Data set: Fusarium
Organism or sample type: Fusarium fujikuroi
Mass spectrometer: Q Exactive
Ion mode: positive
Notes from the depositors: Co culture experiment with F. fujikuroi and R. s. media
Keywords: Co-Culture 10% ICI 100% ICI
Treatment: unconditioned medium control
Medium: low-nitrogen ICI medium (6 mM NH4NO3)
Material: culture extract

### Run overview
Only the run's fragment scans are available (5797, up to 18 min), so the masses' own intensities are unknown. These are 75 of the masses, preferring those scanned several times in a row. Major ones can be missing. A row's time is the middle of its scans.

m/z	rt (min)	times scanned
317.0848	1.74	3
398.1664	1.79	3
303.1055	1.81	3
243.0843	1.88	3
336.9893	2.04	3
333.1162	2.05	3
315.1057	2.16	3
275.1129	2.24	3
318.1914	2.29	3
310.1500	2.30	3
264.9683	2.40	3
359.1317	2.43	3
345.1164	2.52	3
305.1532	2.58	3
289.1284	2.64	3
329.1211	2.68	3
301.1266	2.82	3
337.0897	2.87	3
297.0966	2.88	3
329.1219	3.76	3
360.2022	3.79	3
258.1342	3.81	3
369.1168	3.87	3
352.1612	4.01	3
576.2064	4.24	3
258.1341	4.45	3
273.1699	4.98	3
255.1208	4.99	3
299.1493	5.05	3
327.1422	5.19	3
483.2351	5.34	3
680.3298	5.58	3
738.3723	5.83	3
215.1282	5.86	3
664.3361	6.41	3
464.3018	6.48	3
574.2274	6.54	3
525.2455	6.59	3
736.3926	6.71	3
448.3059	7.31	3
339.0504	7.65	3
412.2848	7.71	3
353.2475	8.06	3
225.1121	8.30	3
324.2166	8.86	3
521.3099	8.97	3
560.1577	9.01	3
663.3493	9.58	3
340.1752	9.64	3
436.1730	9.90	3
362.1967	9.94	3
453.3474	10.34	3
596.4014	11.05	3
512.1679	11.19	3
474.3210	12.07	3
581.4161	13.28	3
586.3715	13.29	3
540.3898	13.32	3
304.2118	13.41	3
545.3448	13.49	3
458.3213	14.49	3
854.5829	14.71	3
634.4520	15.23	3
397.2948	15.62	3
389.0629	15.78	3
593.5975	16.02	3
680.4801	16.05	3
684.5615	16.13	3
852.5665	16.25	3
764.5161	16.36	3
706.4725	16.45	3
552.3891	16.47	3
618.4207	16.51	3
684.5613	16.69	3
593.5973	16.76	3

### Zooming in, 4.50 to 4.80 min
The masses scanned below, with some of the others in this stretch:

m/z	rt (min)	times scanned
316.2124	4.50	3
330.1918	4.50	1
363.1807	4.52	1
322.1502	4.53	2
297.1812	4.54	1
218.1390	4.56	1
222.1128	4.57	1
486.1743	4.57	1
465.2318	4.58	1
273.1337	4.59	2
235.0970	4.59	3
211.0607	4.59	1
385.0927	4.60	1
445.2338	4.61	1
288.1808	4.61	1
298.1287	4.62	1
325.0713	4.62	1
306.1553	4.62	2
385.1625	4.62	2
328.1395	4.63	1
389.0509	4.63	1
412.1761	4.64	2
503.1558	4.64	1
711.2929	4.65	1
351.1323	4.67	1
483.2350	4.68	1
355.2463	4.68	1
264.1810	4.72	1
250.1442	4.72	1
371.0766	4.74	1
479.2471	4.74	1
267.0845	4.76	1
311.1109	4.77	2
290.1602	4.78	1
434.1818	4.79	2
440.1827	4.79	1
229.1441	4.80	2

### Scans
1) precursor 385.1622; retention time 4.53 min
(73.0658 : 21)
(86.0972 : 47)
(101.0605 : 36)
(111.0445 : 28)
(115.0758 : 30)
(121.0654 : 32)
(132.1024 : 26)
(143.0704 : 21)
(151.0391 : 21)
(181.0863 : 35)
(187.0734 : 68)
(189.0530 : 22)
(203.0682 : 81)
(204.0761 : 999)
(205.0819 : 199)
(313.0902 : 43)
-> Tentative composition C20H26NaO6+. Confidence 0.81.
Peak formulas, by exact mass: 187.0734 = C10H12NaO2+; 203.0682 = C10H12NaO3+; 204.0761 = C10H13NaO3+•

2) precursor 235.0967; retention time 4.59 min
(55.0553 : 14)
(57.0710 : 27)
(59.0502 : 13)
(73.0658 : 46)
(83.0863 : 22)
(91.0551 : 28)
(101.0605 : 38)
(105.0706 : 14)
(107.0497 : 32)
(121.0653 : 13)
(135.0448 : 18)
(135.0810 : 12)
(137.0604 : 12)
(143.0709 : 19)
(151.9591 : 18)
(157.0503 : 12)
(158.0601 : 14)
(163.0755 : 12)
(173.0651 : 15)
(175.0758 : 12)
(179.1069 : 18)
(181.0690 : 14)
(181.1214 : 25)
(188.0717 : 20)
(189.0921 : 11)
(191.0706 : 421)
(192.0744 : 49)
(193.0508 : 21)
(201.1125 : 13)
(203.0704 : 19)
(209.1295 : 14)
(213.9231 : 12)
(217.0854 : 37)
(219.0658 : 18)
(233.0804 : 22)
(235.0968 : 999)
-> The ion is C13H15O4+. Confidence 0.99.
Peak formulas, by exact mass: 57.0710 = C4H9+; 73.0658 = C4H9O+; 83.0863 = C6H11+; 91.0551 = C7H7+; 101.0605 = C5H9O2+; 107.0497 = C7H7O+; 135.0448 = C8H7O2+; 143.0709 = C7H11O3+ (loss of C6H4O); 179.1069 = C11H15O2+ (loss of C2O2); 191.0706 = C11H11O3+ (loss of C2H4O); 193.0508 = C10H9O4+ (loss of C3H6); 203.0704 = C12H11O3+ (loss of CH4O); 217.0854 = C13H13O3+ (loss of H2O); 219.0658 = C12H11O4+ (loss of CH4); 235.0968 = precursor

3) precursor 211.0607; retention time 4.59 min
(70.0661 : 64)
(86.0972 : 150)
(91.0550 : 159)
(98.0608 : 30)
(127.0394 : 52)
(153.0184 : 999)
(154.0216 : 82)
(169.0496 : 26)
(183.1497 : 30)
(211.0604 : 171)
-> Fragments with one fitting formula: 91.0550 C7H7+.

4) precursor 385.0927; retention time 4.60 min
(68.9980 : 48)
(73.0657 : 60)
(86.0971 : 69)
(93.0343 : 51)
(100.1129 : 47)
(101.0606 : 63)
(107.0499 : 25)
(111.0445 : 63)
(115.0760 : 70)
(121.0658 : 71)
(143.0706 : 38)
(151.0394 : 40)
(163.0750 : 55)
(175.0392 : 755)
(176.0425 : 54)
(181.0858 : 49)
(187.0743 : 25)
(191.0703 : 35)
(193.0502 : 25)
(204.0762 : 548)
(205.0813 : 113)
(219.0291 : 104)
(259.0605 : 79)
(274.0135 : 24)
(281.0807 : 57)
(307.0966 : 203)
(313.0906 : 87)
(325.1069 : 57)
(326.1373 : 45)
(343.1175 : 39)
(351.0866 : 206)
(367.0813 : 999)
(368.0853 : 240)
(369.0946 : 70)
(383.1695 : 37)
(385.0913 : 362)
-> Fragments with one fitting formula: 121.0658 C8H9O+, 115.0760 C6H11O2+, 101.0606 C5H9O2+, 93.0343 C6H5O+, 86.0971 C5H12N+, 73.0657 C4H9O+.

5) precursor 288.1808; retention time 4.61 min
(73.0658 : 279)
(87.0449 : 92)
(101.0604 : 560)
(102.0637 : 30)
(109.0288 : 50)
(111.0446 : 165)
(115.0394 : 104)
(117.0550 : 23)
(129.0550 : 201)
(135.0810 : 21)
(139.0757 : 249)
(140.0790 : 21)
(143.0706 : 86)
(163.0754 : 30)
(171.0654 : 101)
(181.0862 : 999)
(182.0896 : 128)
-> Fragments with one fitting formula: 115.0394 C5H7O3+, 101.0604 C5H9O2+, 87.0449 C4H7O2+, 73.0658 C4H9O+. Candidate ion formulas, none certain: C14H26NO5+ 0.27.

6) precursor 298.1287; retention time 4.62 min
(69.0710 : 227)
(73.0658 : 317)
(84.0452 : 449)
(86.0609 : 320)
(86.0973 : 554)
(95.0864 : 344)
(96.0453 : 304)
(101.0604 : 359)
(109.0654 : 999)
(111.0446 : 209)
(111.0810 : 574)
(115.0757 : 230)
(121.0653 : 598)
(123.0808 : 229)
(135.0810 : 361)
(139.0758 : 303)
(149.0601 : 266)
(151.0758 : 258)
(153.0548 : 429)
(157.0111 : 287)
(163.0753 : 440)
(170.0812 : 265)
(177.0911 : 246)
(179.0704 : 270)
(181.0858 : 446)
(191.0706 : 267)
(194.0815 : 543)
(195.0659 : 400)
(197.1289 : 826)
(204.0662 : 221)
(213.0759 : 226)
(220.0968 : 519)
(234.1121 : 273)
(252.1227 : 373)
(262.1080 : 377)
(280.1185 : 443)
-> C14H20NO6+; most likely C14H19NO6 as [M+H]+. No structure assigned. Confidence 0.83.
Peak formulas, by exact mass: 69.0710 = C5H9+; 73.0658 = C4H9O+; 84.0452 = C4H6NO+; 86.0609 = C4H8NO+; 86.0973 = C5H12N+; 95.0864 = C7H11+; 96.0453 = C5H6NO+; 101.0604 = C5H9O2+; 109.0654 = C7H9O+; 111.0446 = C6H7O2+; 111.0810 = C7H11O+; 115.0757 = C6H11O2+; 121.0653 = C8H9O+; 123.0808 = C8H11O+; 135.0810 = C9H11O+; 139.0758 = C8H11O2+; 149.0601 = C9H9O2+; 151.0758 = C9H11O2+; 153.0548 = C8H9O3+; 163.0753 = C10H11O2+; 170.0812 = C8H12NO3+; 177.0911 = C11H13O2+; 179.0704 = C10H11O3+; 181.0858 = C10H13O3+; 191.0706 = C11H11O3+; 194.0815 = C10H12NO3+; 195.0659 = C10H11O4+; 204.0662 = C11H10NO3+; 213.0759 = C10H13O5+ (loss of C4H7NO); 220.0968 = C12H14NO3+ (loss of C2H6O3); 234.1121 = C13H16NO3+ (loss of CH2O2 + H2O); 252.1227 = C13H18NO4+ (loss of CH2O2); 262.1080 = C14H16NO4+ (loss of 2 H2O); 280.1185 = C14H18NO5+ (loss of H2O)

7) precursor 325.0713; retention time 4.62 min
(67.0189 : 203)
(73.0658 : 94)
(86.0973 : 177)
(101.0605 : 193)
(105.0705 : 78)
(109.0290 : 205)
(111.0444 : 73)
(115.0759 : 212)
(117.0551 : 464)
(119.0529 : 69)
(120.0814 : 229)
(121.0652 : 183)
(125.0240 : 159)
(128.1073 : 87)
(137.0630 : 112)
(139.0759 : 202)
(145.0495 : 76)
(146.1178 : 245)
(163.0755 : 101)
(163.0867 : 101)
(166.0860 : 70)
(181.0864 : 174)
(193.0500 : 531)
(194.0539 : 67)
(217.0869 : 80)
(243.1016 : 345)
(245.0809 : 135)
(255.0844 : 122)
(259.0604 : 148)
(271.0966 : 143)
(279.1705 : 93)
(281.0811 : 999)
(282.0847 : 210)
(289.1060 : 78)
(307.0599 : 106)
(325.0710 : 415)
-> Fragments with one fitting formula: 125.0240 C6H5O3+, 120.0814 C8H10N+, 117.0551 C5H9O3+, 115.0759 C6H11O2+, 109.0290 C6H5O2+, 105.0705 C8H9+, 101.0605 C5H9O2+, 86.0973 C5H12N+, 73.0658 C4H9O+, 67.0189 C4H3O+.

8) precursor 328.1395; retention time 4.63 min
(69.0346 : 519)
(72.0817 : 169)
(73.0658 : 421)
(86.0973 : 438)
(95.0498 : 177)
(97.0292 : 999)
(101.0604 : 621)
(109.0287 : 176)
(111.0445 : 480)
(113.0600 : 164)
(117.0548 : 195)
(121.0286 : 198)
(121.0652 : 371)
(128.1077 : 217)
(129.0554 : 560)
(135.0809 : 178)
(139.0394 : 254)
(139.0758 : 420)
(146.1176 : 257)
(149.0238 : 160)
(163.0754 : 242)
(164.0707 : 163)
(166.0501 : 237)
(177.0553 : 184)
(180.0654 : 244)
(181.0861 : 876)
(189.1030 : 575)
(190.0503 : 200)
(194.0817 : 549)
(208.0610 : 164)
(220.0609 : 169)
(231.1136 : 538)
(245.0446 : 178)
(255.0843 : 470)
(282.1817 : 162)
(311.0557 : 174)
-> Tentative composition C15H22NO7+. Confidence 0.79.
Peak formulas, by exact mass: 69.0346 = C4H5O+; 72.0817 = C4H10N+; 73.0658 = C4H9O+; 86.0973 = C5H12N+; 95.0498 = C6H7O+; 97.0292 = C5H5O2+; 101.0604 = C5H9O2+; 109.0287 = C6H5O2+; 111.0445 = C6H7O2+; 113.0600 = C6H9O2+; 117.0548 = C5H9O3+; 121.0286 = C7H5O2+; 121.0652 = C8H9O+; 128.1077 = C7H14NO+; 129.0554 = C6H9O3+; 135.0809 = C9H11O+; 139.0394 = C7H7O3+; 139.0758 = C8H11O2+; 146.1176 = C7H16NO2+; 149.0238 = C8H5O3+; 163.0754 = C10H11O2+; 164.0707 = C9H10NO2+; 166.0501 = C8H8NO3+; 177.0553 = C10H9O3+; 180.0654 = C9H10NO3+; 181.0861 = C10H13O3+; 194.0817 = C10H12NO3+; 208.0610 = C10H10NO4+

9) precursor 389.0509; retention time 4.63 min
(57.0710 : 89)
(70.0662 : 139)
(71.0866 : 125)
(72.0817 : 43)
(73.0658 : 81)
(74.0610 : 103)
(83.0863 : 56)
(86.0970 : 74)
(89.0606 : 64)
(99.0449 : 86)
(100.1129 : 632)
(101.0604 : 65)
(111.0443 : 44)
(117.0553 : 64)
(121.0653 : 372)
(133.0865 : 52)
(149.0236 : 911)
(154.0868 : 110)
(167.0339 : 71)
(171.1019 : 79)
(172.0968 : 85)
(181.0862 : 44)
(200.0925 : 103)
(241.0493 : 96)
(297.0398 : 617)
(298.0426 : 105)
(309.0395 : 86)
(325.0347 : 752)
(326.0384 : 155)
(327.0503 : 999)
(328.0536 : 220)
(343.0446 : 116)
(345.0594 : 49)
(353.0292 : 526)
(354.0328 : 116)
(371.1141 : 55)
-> Neutral losses: CH2O2 + H2O to 325.0347. Fragments with one fitting formula: 117.0553 C5H9O3+, 101.0604 C5H9O2+, 100.1129 C6H14N+, 99.0449 C5H7O2+, 89.0606 C4H9O2+, 86.0970 C5H12N+, 83.0863 C6H11+, 74.0610 C3H8NO+, 73.0658 C4H9O+, 71.0866 C5H11+, 70.0662 C4H8N+, 57.0710 C4H9+. Candidate ion formulas, none certain: C12H14N4O9P+ 0.15.

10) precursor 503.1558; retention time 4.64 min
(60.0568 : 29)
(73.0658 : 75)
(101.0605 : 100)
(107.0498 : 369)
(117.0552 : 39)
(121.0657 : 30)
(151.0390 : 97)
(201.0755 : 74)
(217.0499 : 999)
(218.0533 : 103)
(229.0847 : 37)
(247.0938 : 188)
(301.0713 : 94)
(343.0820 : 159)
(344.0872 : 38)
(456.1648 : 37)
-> Fragments with one fitting formula: 107.0498 C7H7O+, 101.0605 C5H9O2+, 73.0658 C4H9O+.

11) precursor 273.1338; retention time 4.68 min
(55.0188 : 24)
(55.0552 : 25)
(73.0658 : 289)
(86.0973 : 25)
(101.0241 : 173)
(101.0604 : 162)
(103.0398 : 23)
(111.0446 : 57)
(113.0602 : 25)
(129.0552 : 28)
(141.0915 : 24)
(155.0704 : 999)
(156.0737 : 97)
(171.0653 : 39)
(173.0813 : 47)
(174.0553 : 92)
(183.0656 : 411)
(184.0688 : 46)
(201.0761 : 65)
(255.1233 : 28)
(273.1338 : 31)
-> Ion C13H21O6+; neutral C13H20O6, RDBE 4; structure open.
Peak formulas, by exact mass: 73.0658 = C4H9O+; 101.0241 = C4H5O3+; 101.0604 = C5H9O2+; 111.0446 = C6H7O2+; 155.0704 = C8H11O3+; 173.0813 = C8H13O4+; 183.0656 = C9H11O4+ (loss of C4H10O2); 201.0761 = C9H13O5+ (loss of C4H8O); 273.1338 = precursor

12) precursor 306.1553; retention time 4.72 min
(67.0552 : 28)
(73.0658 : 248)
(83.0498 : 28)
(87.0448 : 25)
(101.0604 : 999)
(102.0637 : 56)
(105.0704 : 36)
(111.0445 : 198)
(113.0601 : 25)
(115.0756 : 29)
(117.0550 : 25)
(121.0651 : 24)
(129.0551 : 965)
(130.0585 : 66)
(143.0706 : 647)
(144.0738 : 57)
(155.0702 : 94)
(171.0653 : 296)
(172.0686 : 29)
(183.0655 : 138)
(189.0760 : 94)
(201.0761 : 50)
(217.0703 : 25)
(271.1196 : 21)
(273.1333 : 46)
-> Tentative composition C13H24NO7+. Confidence 0.59.
Peak formulas, by exact mass: 73.0658 = C4H9O+; 101.0604 = C5H9O2+; 111.0445 = C6H7O2+; 129.0551 = C6H9O3+; 143.0706 = C7H11O3+; 155.0702 = C8H11O3+; 171.0653 = C8H11O4+; 189.0760 = C8H13O5+; 201.0761 = C9H13O5+

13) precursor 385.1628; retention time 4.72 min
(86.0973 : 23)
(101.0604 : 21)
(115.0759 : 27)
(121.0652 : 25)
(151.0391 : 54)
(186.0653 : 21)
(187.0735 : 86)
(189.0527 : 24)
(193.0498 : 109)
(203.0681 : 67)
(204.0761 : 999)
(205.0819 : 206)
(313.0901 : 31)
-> Tentative composition C20H26NaO6+. A better scan would help confirm this. Confidence 0.74.
Peak formulas, by exact mass: 151.0391 = C8H7O3+; 187.0735 = C10H12NaO2+; 193.0498 = C10H9O4+; 203.0681 = C10H12NaO3+; 204.0761 = C10H13NaO3+•

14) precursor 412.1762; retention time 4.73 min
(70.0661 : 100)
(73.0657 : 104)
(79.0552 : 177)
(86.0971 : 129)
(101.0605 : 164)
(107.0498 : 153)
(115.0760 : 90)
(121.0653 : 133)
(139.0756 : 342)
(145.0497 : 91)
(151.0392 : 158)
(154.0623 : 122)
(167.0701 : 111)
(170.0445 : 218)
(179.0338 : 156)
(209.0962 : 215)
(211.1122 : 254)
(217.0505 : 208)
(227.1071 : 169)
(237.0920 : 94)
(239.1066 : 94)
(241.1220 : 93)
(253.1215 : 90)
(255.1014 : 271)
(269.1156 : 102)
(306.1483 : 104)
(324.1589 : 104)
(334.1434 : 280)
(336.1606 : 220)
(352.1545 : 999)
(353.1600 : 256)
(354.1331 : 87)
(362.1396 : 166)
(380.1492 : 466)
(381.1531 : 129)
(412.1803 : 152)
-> Likely calcium adduct ion: CaC16H35NO6Cl+. Confidence 0.50.

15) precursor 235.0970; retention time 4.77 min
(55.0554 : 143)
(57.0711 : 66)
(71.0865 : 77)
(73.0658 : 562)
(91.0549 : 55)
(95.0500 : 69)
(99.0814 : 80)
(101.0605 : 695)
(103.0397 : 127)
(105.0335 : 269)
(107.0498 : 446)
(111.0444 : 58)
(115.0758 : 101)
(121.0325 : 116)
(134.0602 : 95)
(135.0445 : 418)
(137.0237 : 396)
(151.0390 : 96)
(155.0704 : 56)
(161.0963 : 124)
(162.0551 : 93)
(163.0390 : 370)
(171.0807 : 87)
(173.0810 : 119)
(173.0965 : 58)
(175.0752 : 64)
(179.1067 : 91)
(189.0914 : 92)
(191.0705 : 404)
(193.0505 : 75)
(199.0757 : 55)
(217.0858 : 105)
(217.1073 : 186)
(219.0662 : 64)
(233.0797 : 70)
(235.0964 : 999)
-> The ion is C13H15O4+. Confidence 0.98.
Peak formulas, by exact mass: 55.0554 = C4H7+; 71.0865 = C5H11+; 73.0658 = C4H9O+; 91.0549 = C7H7+; 95.0500 = C6H7O+; 99.0814 = C6H11O+; 101.0605 = C5H9O2+; 103.0397 = C4H7O3+; 105.0335 = C7H5O+; 107.0498 = C7H7O+; 111.0444 = C6H7O2+; 115.0758 = C6H11O2+; 135.0445 = C8H7O2+; 137.0237 = C7H5O3+ (loss of C6H10O); 151.0390 = C8H7O3+ (loss of C5H8O); 155.0704 = C8H11O3+ (loss of C5H4O); 161.0963 = C11H13O+ (loss of C2H2O3); 163.0390 = C9H7O3+ (loss of C4H8O); 171.0807 = C12H11O+ (loss of CH2O2 + H2O); 173.0965 = C12H13O+ (loss of CH2O3); 175.0752 = C11H11O2+ (loss of C2H4O2); 179.1067 = C11H15O2+ (loss of C2O2); 189.0914 = C12H13O2+ (loss of CH2O2); 191.0705 = C11H11O3+ (loss of C2H4O); 193.0505 = C10H9O4+ (loss of C3H6); 199.0757 = C13H11O2+ (loss of 2 H2O); 217.0858 = C13H13O3+ (loss of H2O); 219.0662 = C12H11O4+ (loss of CH4); 235.0964 = precursor

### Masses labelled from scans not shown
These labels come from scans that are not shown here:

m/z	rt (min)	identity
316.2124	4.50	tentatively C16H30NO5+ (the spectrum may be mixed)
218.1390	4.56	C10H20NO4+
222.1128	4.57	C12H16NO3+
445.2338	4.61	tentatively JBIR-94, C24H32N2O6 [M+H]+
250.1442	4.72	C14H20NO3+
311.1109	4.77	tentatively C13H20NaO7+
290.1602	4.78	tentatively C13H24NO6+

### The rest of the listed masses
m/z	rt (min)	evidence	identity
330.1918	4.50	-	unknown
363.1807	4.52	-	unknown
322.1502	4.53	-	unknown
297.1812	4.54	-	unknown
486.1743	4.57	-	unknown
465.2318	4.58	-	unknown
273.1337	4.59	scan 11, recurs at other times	C13H21O6+ (perhaps background, or a peak's tail)
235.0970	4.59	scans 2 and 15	C13H15O4+
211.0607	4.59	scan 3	unknown
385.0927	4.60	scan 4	unknown
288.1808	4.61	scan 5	unknown
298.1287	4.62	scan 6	probably C14H19NO6 [M+H]+
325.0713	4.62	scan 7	unknown
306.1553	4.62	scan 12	tentatively C13H24NO7+
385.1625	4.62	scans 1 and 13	tentatively C20H26NaO6+
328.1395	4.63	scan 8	tentatively C15H22NO7+
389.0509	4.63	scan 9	unknown
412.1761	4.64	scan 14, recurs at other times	probably a calcium adduct ion (perhaps background, or a peak's tail)
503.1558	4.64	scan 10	unknown
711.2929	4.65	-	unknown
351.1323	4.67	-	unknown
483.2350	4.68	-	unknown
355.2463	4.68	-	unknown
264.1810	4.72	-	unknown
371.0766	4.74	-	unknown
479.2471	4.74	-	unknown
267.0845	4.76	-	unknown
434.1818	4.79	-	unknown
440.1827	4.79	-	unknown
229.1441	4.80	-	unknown